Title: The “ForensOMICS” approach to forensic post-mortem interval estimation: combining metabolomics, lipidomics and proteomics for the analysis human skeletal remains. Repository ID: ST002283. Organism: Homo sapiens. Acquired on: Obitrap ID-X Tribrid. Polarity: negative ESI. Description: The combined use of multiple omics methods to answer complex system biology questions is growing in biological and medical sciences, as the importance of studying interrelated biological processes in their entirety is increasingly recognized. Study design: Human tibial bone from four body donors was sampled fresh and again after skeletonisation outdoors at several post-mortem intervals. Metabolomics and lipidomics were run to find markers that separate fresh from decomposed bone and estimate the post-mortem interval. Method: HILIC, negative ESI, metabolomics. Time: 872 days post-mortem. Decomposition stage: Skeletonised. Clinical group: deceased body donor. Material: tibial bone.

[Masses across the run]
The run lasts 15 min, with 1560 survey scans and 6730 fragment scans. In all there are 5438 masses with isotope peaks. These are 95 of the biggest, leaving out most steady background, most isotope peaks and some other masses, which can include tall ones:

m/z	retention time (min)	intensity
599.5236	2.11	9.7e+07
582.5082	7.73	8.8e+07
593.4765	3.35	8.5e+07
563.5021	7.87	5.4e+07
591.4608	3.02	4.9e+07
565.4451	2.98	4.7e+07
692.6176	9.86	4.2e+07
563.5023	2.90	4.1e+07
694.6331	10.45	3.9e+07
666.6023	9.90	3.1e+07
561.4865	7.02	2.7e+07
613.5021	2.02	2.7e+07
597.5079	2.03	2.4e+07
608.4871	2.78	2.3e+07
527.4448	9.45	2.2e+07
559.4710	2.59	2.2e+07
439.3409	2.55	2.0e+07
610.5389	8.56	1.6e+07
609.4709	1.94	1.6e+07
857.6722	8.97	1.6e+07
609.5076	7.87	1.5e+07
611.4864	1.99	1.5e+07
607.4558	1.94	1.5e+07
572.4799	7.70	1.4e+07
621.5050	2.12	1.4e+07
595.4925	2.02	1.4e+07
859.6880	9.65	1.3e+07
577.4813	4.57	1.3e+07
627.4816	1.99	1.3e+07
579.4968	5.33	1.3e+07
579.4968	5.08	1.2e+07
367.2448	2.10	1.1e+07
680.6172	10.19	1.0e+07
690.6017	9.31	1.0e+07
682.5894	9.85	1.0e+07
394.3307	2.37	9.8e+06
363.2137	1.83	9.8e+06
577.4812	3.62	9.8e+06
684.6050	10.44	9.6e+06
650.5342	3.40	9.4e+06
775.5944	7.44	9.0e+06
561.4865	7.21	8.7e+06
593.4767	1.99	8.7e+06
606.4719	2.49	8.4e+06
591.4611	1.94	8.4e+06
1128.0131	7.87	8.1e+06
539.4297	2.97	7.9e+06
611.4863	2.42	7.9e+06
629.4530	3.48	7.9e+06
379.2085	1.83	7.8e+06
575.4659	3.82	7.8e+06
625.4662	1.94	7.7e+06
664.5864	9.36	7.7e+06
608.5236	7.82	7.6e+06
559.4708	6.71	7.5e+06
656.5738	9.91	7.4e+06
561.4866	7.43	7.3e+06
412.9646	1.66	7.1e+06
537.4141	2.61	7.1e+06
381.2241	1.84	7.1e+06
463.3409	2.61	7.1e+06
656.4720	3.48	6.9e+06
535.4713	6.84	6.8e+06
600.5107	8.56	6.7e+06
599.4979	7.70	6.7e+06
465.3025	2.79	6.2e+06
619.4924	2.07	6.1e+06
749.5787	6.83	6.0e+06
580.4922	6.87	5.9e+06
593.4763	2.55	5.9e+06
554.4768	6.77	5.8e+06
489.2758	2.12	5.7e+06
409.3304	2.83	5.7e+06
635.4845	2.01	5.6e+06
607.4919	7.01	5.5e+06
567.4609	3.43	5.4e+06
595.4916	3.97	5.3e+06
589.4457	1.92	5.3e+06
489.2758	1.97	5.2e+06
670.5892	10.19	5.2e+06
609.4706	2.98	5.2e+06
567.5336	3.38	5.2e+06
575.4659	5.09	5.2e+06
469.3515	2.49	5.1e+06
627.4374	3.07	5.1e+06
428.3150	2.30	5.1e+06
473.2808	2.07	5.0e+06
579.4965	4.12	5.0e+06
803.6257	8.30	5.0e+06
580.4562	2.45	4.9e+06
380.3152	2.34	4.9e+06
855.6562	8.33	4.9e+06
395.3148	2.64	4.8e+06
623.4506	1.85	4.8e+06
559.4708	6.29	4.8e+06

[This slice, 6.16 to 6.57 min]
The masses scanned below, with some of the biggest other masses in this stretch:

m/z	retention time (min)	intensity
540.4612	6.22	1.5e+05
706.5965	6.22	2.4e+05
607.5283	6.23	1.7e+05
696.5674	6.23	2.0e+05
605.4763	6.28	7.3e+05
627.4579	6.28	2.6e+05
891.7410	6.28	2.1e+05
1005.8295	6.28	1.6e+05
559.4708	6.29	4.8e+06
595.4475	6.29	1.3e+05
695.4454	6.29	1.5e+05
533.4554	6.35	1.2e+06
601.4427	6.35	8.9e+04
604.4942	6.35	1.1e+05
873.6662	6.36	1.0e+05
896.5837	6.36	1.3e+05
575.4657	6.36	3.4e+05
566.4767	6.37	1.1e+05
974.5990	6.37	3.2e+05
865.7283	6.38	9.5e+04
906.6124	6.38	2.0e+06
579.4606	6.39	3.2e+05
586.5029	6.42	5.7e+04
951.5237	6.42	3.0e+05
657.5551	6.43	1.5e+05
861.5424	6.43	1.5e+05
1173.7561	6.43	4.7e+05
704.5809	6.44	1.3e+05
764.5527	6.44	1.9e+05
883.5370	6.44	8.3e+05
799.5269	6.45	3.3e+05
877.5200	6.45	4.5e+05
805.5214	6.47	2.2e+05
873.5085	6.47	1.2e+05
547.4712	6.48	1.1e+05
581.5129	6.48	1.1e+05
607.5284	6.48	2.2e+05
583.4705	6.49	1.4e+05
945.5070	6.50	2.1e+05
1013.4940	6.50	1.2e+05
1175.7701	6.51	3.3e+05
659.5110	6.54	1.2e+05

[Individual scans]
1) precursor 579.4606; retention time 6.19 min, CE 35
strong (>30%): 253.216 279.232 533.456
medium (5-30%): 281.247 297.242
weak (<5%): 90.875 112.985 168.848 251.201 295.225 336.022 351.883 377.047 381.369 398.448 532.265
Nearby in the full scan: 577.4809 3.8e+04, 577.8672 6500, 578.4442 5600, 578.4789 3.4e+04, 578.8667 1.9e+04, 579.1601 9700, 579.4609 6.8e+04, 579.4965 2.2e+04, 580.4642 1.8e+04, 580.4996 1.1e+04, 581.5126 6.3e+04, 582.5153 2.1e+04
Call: Composition C35H63O6-; not identified further.
Peaks:
m/z 253.216 C16H29O2-
m/z 279.232 C18H31O2-
m/z 281.247 C18H33O2-
m/z 297.242 C18H33O3-
m/z 533.456 C34H61O4- (CH2O2 lost)

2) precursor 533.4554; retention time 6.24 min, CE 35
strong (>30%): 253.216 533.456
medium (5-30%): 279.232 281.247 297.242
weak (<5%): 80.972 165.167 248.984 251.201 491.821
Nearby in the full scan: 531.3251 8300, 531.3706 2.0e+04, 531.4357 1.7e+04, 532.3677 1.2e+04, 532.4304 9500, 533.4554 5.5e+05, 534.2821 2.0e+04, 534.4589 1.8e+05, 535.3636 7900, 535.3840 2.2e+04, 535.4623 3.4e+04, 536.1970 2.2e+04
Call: Appears at about the same time as scan 1, and the two masses fit one molecule, C34H62O4, as [M+HCOO]- there and [M-H]- here. The ion is then C34H61O4-.
Peaks:
m/z 253.216 C16H29O2-
m/z 279.232 C18H31O2-
m/z 281.247 C18H33O2-
m/z 297.242 C18H33O3-
m/z 533.456 C34H61O4- (precursor)

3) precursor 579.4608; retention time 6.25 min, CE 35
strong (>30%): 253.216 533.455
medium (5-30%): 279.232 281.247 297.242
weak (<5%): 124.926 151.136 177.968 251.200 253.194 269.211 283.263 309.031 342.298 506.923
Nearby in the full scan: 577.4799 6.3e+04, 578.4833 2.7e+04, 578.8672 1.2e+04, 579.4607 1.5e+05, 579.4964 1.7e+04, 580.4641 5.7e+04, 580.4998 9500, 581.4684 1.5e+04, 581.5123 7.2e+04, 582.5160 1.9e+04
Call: Composition C35H63O6-; not identified further.
Peaks:
m/z 251.200 C16H27O2-
m/z 253.216 C16H29O2-
m/z 279.232 C18H31O2-
m/z 281.247 C18H33O2-
m/z 297.242 C18H33O3-
m/z 533.455 C34H61O4- (CH2O2 lost)

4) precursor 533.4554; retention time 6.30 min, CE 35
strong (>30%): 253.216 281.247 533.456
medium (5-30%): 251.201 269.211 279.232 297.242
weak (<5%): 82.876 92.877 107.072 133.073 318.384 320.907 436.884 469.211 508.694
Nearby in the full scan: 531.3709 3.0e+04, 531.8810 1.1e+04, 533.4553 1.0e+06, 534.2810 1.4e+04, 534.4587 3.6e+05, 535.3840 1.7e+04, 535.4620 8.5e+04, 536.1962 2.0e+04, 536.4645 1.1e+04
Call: Appears at about the same time as scan 1, and together they fit one molecule, C34H62O4, as [M+HCOO]- there and [M-H]- here. That would make the ion C34H61O4-.
Peaks:
m/z 251.201 C16H27O2-
m/z 253.216 C16H29O2-
m/z 269.211 C16H29O3-
m/z 279.232 C18H31O2-
m/z 281.247 C18H33O2-
m/z 297.242 C18H33O3-
m/z 533.456 C34H61O4- (precursor)

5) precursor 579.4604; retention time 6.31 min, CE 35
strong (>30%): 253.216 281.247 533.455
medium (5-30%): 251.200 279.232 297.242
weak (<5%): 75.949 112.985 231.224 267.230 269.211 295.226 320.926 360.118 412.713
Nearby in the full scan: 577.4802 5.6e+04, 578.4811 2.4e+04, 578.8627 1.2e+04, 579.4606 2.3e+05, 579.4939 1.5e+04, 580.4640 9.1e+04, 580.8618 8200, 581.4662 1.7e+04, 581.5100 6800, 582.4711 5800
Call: Composition C35H63O6-; not identified further. Likely class: Fatty Acyls.
Peaks:
m/z 251.200 C16H27O2-
m/z 253.216 C16H29O2-
m/z 279.232 C18H31O2-
m/z 281.247 C18H33O2-
m/z 297.242 C18H33O3-
m/z 533.455 C34H61O4- (CH2O2 lost)

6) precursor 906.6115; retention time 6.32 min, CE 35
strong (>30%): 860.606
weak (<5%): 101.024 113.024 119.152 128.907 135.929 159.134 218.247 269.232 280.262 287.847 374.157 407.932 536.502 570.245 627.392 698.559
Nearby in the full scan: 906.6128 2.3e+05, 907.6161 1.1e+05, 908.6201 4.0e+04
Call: Composition C47H88NO15-; not identified further.
Peaks:
m/z 698.559 C40H76NO8-
m/z 860.606 C46H86NO13- (CH2O2 lost)

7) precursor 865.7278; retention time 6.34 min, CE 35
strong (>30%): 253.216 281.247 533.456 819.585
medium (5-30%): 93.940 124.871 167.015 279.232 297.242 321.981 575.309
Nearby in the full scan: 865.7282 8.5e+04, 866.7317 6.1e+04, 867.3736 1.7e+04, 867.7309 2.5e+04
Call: Tentative composition C56H97O6-.
Peaks:
m/z 253.216 C16H29O2-
m/z 279.232 C18H31O2-
m/z 281.247 C18H33O2-
m/z 297.242 C18H33O3-
m/z 533.456 C34H61O4-

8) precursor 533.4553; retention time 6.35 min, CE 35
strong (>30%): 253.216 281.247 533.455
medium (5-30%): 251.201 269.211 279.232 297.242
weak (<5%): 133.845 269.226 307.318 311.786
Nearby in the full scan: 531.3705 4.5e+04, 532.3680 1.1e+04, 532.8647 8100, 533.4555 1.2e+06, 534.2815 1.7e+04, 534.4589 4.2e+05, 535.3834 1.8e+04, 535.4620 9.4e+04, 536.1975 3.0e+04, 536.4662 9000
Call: Comes out with scan 1, and the two masses fit one molecule, C34H62O4, as [M+HCOO]- there and [M-H]- here. The ion is then C34H61O4-.
Peaks:
m/z 251.201 C16H27O2-
m/z 253.216 C16H29O2-
m/z 269.211 C16H29O3-
m/z 279.232 C18H31O2-
m/z 281.247 C18H33O2-
m/z 297.242 C18H33O3-
m/z 533.455 C34H61O4- (precursor)

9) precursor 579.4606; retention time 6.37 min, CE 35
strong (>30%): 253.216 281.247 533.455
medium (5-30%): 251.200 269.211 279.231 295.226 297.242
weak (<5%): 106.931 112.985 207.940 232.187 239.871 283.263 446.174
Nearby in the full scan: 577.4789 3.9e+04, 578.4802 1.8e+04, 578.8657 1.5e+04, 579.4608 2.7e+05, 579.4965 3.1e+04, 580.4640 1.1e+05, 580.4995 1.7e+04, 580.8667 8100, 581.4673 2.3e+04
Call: Composition C35H63O6-; not identified further. Likely class: Fatty Acyls.
Peaks:
m/z 251.200 C16H27O2-
m/z 253.216 C16H29O2-
m/z 269.211 C16H29O3-
m/z 279.231 C18H31O2-
m/z 281.247 C18H33O2-
m/z 295.226 C18H31O3-
m/z 297.242 C18H33O3-
m/z 533.455 C34H61O4- (CH2O2 lost)

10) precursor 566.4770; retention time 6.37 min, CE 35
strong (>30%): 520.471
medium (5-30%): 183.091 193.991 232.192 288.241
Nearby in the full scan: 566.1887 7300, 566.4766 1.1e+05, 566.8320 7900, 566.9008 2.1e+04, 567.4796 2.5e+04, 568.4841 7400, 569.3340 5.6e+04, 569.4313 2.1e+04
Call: Tentative composition C34H64NO5-.
Peaks:
m/z 232.192 C12H26NO3-
m/z 520.471 C33H62NO3- (CH2O2 lost)

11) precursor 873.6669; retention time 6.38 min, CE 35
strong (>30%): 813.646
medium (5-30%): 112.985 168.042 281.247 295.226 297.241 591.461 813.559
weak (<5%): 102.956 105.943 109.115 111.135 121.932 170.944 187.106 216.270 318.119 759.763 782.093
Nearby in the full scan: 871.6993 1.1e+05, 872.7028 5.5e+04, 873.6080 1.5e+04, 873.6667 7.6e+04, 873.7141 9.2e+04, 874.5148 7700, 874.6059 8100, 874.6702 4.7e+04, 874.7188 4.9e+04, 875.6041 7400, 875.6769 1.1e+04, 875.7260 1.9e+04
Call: Probably SM 42:2;O3, C47H93N2O7P, as [M+HCOO]-. The spectrum may be mixed.
Peaks:
m/z 168.042 C4H11NO4P-
m/z 281.247 C18H33O2-
m/z 295.226 C18H31O3-
m/z 297.241 C18H33O3-
m/z 813.646 C46H90N2O7P- (C2H4O2 lost)

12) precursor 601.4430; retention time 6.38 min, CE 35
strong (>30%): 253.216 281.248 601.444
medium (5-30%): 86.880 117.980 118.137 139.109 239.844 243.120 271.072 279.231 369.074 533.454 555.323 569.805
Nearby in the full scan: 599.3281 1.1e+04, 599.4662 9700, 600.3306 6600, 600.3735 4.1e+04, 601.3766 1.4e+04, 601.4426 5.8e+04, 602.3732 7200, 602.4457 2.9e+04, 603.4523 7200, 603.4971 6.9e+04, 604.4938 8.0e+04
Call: Elutes with scan 1, and together they fit one molecule, C34H62O4, as [M+HCOO]- there and [M-H+HCOONa]- here. That would make the ion C35H62NaO6-.
Peaks:
m/z 139.109 C7H16NaO-
m/z 601.444 C35H62NaO6- (precursor)

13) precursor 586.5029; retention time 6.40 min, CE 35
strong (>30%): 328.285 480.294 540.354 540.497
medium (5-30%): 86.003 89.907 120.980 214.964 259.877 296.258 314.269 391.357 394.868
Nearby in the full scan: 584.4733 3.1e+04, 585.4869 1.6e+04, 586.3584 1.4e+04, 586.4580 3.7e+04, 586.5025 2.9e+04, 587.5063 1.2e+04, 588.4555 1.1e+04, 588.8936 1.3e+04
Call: Tentative composition C34H68NO6-. A better scan would help confirm this. Much of the strong signal is not assigned to this ion. The spectrum may be mixed.

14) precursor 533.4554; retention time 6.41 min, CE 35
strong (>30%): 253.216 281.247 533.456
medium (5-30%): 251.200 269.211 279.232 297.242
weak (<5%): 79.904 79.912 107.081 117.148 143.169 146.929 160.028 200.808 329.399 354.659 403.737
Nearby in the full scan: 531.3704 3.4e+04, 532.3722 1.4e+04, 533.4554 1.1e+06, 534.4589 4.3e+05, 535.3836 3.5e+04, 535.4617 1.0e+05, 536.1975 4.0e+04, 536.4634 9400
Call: This mass peaks at the same time as that of scan 1, and together they fit one molecule, C34H62O4, as [M+HCOO]- there and [M-H]- here. That would make the ion C34H61O4-.
Peaks:
m/z 251.200 C16H27O2-
m/z 253.216 C16H29O2-
m/z 269.211 C16H29O3-
m/z 279.232 C18H31O2-
m/z 281.247 C18H33O2-
m/z 297.242 C18H33O3-
m/z 533.456 C34H61O4- (precursor)

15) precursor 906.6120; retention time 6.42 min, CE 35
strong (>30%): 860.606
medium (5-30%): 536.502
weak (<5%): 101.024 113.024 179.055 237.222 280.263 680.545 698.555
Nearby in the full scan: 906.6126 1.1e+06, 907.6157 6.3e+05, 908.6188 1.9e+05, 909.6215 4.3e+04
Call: Composition C47H88NO15-; not identified further. Likely class: Sphingolipids.
Peaks:
m/z 536.502 C34H66NO3-
m/z 680.545 C40H74NO7-
m/z 698.555 C40H76NO8-
m/z 860.606 C46H86NO13- (CH2O2 lost)

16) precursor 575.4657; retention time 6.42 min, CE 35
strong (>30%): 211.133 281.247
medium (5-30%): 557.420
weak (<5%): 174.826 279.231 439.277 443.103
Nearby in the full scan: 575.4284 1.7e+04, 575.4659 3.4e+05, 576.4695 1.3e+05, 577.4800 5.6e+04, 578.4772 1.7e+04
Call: Tentative formulas, best first: C36H63O5- 0.73. Top candidate: [M-H]- of C36H64O5. Under C36H63O5-: peaks explained: 281.247 C18H33O2-, 211.133 C12H19O3-.

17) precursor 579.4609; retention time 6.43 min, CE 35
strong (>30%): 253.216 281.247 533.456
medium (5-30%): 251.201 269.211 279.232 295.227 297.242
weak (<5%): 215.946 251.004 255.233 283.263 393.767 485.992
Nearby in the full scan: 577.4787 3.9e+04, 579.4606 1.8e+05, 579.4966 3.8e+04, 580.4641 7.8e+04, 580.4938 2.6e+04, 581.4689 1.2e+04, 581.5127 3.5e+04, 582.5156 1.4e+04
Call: Composition C35H63O6-; not identified further. Likely class: Fatty Acyls.
Peaks:
m/z 251.201 C16H27O2-
m/z 253.216 C16H29O2-
m/z 269.211 C16H29O3-
m/z 279.232 C18H31O2-
m/z 281.247 C18H33O2-
m/z 295.227 C18H31O3-
m/z 297.242 C18H33O3-
m/z 533.456 C34H61O4- (CH2O2 lost)

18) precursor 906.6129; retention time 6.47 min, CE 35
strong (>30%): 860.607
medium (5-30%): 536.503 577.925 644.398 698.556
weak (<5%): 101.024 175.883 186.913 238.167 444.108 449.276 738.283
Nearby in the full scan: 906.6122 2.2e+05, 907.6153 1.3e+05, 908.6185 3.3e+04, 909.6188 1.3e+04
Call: Composition C47H88NO15-; not identified further. Likely class: Sphingolipids.
Peaks:
m/z 449.276 C22H41O9-
m/z 536.503 C34H66NO3-
m/z 644.398 C33H58NO11-
m/z 698.556 C40H76NO8-
m/z 860.607 C46H86NO13- (CH2O2 lost)

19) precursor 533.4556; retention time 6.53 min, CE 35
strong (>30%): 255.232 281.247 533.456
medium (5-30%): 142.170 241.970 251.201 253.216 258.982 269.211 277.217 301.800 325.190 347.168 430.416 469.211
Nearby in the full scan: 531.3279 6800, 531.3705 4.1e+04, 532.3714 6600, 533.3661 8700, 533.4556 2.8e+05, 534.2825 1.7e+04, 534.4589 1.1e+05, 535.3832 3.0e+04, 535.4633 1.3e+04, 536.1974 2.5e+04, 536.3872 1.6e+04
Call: This mass peaks at the same time as that of scan 1, and together they fit one molecule, C34H62O4, as [M+HCOO]- there and [M-H]- here. The ion is then C34H61O4-.
Peaks:
m/z 251.201 C16H27O2-
m/z 253.216 C16H29O2-
m/z 255.232 C16H31O2-
m/z 269.211 C16H29O3-
m/z 277.217 C18H29O2-
m/z 281.247 C18H33O2-
m/z 533.456 C34H61O4- (precursor)

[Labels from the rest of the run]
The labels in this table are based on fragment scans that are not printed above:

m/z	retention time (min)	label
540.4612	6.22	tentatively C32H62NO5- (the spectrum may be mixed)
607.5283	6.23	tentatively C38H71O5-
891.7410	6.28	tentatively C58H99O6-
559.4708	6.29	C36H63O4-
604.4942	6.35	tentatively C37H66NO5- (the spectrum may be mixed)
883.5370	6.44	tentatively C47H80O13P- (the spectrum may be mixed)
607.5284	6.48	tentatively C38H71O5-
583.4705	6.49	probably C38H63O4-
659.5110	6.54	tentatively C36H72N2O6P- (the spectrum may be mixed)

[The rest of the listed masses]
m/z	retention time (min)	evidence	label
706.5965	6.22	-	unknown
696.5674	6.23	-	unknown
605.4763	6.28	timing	probably [M+HCOO]- of the molecule that gives 559.4708 (C36H64O4)
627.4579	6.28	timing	probably [M-H+HCOONa]- of the molecule that gives 559.4708 (C36H64O4)
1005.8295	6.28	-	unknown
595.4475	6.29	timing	probably [M+Cl]- of the molecule that gives 559.4708 (C36H64O4)
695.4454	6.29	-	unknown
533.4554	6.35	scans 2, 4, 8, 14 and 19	C34H61O4-, which with 579.4606 and 601.4427 fits [M-H]- of C34H62O4
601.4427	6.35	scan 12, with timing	probably [M-H+HCOONa]- of the molecule that gives 533.4554 (C34H62O4)
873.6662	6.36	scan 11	likely SM 42:2;O3, C47H93N2O7P [M+HCOO]- (the spectrum may be mixed)
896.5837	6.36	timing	probably [M+Cl]- of the molecule that gives 906.6124 (C46H87NO13)
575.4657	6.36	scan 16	unknown
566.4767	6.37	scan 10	tentatively C34H64NO5-
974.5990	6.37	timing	probably [M+HCOO+HCOONa]- of the molecule that gives 906.6124 (C46H87NO13)
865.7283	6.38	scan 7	tentatively C56H97O6-
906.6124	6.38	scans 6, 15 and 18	C47H88NO15-, which with 896.5837 and 974.5990 fits [M+HCOO]- of C46H87NO13
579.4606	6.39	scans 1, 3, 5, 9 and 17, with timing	probably [M+HCOO]- of the molecule that gives 533.4554 (C34H62O4)
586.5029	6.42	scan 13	tentatively C34H68NO6- (the spectrum may be mixed)
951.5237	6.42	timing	probably [M+HCOO+HCOONa]- of the molecule that gives 883.5370 (tentatively C46H79O11P)
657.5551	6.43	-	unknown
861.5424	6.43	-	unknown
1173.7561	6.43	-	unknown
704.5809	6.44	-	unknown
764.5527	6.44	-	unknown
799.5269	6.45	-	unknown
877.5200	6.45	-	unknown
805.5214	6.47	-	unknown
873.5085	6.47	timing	probably [M+Cl]- of the molecule that gives 883.5370 (tentatively C46H79O11P)
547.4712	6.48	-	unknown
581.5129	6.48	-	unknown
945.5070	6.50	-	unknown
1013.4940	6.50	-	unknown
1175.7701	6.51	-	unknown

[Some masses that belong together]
- At 6.29 min, 4 masses probably come from one molecule, C36H64O4: 559.4708 [M-H]-, 605.4763 [M+HCOO]-, 595.4475 [M+Cl]- and 627.4579 [M-H+HCOONa]-.
- At 6.35 min, 3 masses probably come from one molecule, C34H62O4: 533.4554 [M-H]-, 579.4606 [M+HCOO]- and 601.4427 [M-H+HCOONa]-.
- At 6.38 min, 3 masses probably come from one molecule, C46H87NO13: 906.6124 [M+HCOO]-, 896.5837 [M+Cl]- and 974.5990 [M+HCOO+HCOONa]-.
- At 6.44 min, 3 masses probably come from one molecule, C46H79O11P: 883.5370 [M+HCOO]-, 873.5085 [M+Cl]- and 951.5237 [M+HCOO+HCOONa]-.